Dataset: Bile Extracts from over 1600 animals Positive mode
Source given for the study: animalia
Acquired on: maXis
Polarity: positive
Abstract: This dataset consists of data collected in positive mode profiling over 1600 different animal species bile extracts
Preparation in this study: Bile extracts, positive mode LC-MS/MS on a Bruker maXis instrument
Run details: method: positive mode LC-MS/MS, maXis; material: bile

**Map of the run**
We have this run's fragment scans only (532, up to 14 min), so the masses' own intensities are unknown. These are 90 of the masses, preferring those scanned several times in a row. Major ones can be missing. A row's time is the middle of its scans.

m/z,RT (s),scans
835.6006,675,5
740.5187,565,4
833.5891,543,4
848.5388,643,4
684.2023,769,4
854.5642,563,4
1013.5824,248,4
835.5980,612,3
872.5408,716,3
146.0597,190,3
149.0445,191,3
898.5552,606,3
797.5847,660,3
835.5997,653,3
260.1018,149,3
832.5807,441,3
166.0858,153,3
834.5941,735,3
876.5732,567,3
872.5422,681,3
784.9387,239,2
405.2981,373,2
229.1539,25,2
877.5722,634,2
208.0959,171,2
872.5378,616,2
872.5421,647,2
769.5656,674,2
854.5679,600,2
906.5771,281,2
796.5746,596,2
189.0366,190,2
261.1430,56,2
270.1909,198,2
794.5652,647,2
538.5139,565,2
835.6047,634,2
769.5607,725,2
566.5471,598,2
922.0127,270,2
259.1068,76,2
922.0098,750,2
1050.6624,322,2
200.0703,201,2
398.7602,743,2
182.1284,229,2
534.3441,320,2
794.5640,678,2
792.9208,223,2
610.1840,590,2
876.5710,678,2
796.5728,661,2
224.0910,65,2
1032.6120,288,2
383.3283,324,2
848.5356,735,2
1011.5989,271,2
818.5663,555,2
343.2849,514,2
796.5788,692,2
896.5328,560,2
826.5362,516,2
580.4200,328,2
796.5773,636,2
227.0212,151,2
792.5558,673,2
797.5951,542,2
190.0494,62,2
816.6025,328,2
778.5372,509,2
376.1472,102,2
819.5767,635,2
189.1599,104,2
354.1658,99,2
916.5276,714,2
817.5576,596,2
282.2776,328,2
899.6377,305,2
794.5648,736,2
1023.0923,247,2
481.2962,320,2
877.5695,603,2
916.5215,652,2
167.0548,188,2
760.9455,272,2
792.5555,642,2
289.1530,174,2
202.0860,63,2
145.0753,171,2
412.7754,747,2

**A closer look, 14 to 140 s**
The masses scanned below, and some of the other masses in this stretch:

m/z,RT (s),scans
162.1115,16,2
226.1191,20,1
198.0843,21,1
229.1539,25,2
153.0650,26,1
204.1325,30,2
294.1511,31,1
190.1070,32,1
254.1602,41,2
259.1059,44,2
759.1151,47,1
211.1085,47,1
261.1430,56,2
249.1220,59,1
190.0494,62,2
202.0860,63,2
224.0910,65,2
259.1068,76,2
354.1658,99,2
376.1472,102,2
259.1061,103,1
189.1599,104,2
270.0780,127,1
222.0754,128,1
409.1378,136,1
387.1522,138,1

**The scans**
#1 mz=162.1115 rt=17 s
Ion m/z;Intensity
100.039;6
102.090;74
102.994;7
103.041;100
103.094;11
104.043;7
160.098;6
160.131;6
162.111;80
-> The ion is C7H16NO3+. A better scan would help confirm this.

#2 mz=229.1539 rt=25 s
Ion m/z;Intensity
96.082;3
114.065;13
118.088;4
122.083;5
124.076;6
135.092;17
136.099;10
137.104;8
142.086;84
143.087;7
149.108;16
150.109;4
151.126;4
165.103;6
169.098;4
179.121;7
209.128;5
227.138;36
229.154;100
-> Tentatively Tmap, CC(C(=O)N1CCCC1C(=O)[O-])[N+](C)(C)C (C11H21N2O3, [M]+). A better scan would help confirm this.
Fragment ions:
- m/z 124.076 C7H10NO+
- m/z 135.092 C8H11N2+
- m/z 142.086 C7H12NO2+ (loss of C4H9NO)
- m/z 149.108 C9H13N2+
- m/z 165.103 C9H13N2O+
- m/z 169.098 C8H13N2O2+ (loss of C3H8O)
- m/z 229.154 C11H21N2O3+ (precursor)
Structure candidates for C11H20N2O3 [M]+, most likely first:
- Tmap, CC(C(=O)N1CCCC1C(=O)[O-])[N+](C)(C)C, p=0.63
- none of these, p=0.37

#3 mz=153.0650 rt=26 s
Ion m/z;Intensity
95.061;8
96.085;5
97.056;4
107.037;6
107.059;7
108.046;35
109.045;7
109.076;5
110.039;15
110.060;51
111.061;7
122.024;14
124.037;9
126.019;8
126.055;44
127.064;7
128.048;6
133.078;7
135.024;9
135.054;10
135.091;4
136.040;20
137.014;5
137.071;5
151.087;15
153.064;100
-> C7H9N2O2+; most likely C7H8N2O2 as [M+H]+. No structure assigned.
Fragment ions:
- m/z 95.061 C5H7N2+ (loss of C2H2O2)
- m/z 107.059 C6H7N2+ (loss of CH2O2)
- m/z 108.046 C6H6NO+ (loss of CH3NO)
- m/z 109.076 C6H9N2+ (loss of CO2)
- m/z 110.060 C6H8NO+ (loss of HNCO)
- m/z 122.024 C6H4NO2+ (loss of CH5N)
- m/z 126.055 C6H8NO2+ (loss of HCN)
- m/z 135.054 C7H7N2O+ (loss of H2O)
- m/z 136.040 C7H6NO2+ (loss of NH3)
- m/z 153.064 C7H9N2O2+ (precursor)
Structure candidates for C7H8N2O2 [M+H]+, most likely first:
- N1-Methyl-2-pyridone-5-carboxamide, Cn1cc(C(N)=O)ccc1=O, p=0.28
- none of these, p=0.72

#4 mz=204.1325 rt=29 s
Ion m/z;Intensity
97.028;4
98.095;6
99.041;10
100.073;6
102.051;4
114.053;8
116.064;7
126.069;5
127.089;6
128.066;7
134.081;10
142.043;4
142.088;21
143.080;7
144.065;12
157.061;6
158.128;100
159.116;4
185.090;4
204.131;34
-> Best ion formula, uncertain: C8H18N3O3+. A better scan would help confirm this.
Fragment ions:
- m/z 97.028 C5H5O2+
- m/z 98.095 C6H12N+
- m/z 114.053 C5H8NO2+ (loss of C3H10N2O)
- m/z 134.081 C5H12NO3+ (loss of C3H6N2)
- m/z 143.080 C6H11N2O2+ (loss of C2H7NO)
- m/z 144.065 C6H10NO3+ (loss of C2H8N2)
- m/z 158.128 C7H16N3O+ (loss of CH2O2)

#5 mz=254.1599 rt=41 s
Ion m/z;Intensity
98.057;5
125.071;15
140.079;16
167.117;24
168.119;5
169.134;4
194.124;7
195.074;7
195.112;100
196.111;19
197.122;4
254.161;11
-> Tentatively Verpacamide A, NC(N)=NCCCC1NC(=O)C2CCCN2C1=O or a related isomer (C11H19N5O2, [M+H]+).
Fragment ions:
- m/z 125.071 C6H9N2O+
- m/z 167.117 C9H15N2O+ (loss of C2H5N3O)
- m/z 169.134 C9H17N2O+ (loss of C2H3N3O)
- m/z 195.112 C10H15N2O2+ (loss of CH5N3)
- m/z 254.161 C11H20N5O2+ (precursor)

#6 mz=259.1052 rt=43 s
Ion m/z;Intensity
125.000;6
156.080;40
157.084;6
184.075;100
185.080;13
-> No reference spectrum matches. Ranked ion formulas (unconfirmed): C14H15N2O3+, score 0.30. Low-mass fragments fit 156.080 C11H10N+.

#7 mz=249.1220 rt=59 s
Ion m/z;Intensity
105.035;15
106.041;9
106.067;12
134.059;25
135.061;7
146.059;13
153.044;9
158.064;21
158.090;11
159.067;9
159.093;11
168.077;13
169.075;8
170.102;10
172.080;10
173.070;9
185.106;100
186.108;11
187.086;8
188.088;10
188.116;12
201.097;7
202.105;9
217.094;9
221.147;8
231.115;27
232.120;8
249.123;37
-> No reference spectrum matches. Ranked ion formulas (unconfirmed): C13H17N2O3+, score 0.69. Top candidate: [M+H]+ of C13H16N2O3. Under C13H17N2O3+: peaks explained: 187.086 C11H11N2O+, 185.106 C12H13N2+, 173.070 C10H9N2O+, 169.075 C11H9N2+, 146.059 C9H8NO+, 134.059 C8H8NO+. Precursor loses CH2O2 + H2O to 185.106.

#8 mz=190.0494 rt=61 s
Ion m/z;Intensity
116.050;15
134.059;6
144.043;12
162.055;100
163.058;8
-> [M+H]+ of C10H7NO3, probably Kynurenic acid, O=C(O)c1cc(=O)c2ccccc2[nH]1.
Fragment ions:
- m/z 116.050 C8H6N+ (loss of C2H2O3)
- m/z 134.059 C8H8NO+ (loss of C2O2)
- m/z 144.043 C9H6NO+ (loss of CH2O2)
- m/z 162.055 C9H8NO2+ (loss of CO)
Structure candidates for C10H7NO3 [M+H]+, most likely first:
- Kynurenic acid, O=C(O)c1cc(=O)c2ccccc2[nH]1, p=0.80
- 8-hydroxy-2-quinolinecarboxylic acid, O=C(O)c1ccc2cccc(O)c2n1, p=0.05
- none of these, p=0.15

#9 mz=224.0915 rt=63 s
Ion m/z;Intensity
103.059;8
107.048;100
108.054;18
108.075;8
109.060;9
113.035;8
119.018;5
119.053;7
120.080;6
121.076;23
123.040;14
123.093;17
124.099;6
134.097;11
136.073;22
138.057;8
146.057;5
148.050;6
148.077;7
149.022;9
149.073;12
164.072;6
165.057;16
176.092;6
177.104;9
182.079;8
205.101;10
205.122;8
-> C11H14NO4+; most likely C11H13NO4 as [M+H]+. No structure assigned.

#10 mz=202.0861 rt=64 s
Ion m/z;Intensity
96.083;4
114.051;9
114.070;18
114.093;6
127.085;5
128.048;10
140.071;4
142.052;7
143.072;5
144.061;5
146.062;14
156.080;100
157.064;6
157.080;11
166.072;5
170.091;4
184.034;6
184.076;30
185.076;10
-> Tentatively 3-quinolin-2-ylpropanoic acid, O=C(O)CCc1ccc2ccccc2n1 (C12H11NO2, [M+H]+). A better scan would help confirm this.
Fragment ions:
- m/z 128.048 C9H6N+ (loss of C3H6O2)
- m/z 156.080 C11H10N+ (loss of CH2O2)
- m/z 157.064 C11H9O+ (loss of CH3NO)
Structure candidates for C12H11NO2 [M+H]+, most likely first:
- 3-quinolin-2-ylpropanoic acid, O=C(O)CCc1ccc2ccccc2n1, p=0.63
- none of these, p=0.37

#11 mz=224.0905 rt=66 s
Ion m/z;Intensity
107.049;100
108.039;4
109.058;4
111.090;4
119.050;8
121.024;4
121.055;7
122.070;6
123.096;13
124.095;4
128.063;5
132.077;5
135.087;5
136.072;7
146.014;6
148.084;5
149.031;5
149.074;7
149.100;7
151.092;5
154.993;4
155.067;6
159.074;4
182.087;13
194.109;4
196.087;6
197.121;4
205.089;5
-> Best ion formula, uncertain: C11H14NO4+.
Fragment ions:
- m/z 107.049 C7H7O+
- m/z 119.050 C8H7O+

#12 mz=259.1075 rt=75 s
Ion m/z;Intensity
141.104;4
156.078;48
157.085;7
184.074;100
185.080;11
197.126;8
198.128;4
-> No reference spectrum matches. Ranked ion formulas (unconfirmed): C14H15N2O3+, score 0.60. Top candidate: [M+H]+ of C14H14N2O3.

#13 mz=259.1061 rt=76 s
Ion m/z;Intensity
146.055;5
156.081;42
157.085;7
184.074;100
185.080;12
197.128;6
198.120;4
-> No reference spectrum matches. Ranked ion formulas (unconfirmed): C14H15N2O3+, score 0.64. Top candidate: [M+H]+ of C14H14N2O3.

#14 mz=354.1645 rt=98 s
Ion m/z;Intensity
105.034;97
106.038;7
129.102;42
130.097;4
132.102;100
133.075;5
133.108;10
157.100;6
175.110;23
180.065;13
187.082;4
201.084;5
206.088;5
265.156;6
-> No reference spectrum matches. Ranked ion formulas (unconfirmed): C16H24N3O6+, score 0.16.

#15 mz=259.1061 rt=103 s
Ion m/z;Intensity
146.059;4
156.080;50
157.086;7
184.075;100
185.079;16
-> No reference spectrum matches. Ranked ion formulas (unconfirmed): C14H15N2O3+, score 0.88. Top candidate: [M+H]+ of C14H14N2O3. Under C14H15N2O3+: fragment formulas: 156.080 C11H10N+, 146.059 C9H8NO+.

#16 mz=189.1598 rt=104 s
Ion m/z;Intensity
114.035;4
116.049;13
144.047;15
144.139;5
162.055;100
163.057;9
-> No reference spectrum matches. No confident formula. Low-mass fragments fit 144.139 C8H18NO+.

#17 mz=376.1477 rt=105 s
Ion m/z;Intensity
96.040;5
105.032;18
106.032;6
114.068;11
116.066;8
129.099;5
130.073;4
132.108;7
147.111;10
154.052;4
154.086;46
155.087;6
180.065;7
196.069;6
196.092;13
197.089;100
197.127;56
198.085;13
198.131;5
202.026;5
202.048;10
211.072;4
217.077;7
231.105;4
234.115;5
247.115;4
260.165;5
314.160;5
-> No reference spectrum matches. Ranked ion formulas (unconfirmed): C18H22N3O6+, score 0.41. Low-mass fragments fit 147.111 C6H15N2O2+.

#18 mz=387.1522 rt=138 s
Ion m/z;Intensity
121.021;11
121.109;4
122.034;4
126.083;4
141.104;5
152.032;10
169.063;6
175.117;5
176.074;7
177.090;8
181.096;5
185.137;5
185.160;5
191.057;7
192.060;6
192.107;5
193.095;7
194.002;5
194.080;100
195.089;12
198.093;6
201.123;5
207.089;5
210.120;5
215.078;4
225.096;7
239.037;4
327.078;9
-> Best ion formula, uncertain: C20H23N2O6+. A better scan would help confirm this.
Fragment ions:
- m/z 169.063 C12H9O+
- m/z 177.090 C11H13O2+
- m/z 181.096 C9H13N2O2+
- m/z 194.080 C10H12NO3+
- m/z 201.123 C9H17N2O3+

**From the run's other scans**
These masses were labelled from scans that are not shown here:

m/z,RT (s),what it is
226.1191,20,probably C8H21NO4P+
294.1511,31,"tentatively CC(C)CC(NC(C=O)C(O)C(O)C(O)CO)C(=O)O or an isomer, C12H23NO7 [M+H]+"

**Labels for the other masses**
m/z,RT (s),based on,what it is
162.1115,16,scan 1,probably C7H16NO3+
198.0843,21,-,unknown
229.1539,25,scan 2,"tentatively Tmap, C11H21N2O3 [M]+"
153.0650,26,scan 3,probably C7H8N2O2 [M+H]+
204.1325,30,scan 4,tentatively C8H18N3O3+
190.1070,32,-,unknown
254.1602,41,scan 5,"tentatively Verpacamide A or an isomer, C11H19N5O2 [M+H]+"
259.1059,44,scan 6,unknown
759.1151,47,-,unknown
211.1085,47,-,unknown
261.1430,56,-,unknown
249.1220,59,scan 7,unknown
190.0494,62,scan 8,"likely Kynurenic acid, C10H7NO3 [M+H]+"
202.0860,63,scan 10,"tentatively 3-quinolin-2-ylpropanoic acid, C12H11NO2 [M+H]+"
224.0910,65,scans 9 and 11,probably C11H13NO4 [M+H]+
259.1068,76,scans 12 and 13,unknown
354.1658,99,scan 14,unknown
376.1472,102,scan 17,unknown
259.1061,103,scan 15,unknown
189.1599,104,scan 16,unknown
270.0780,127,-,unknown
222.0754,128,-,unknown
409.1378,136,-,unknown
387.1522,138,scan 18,tentatively C20H23N2O6+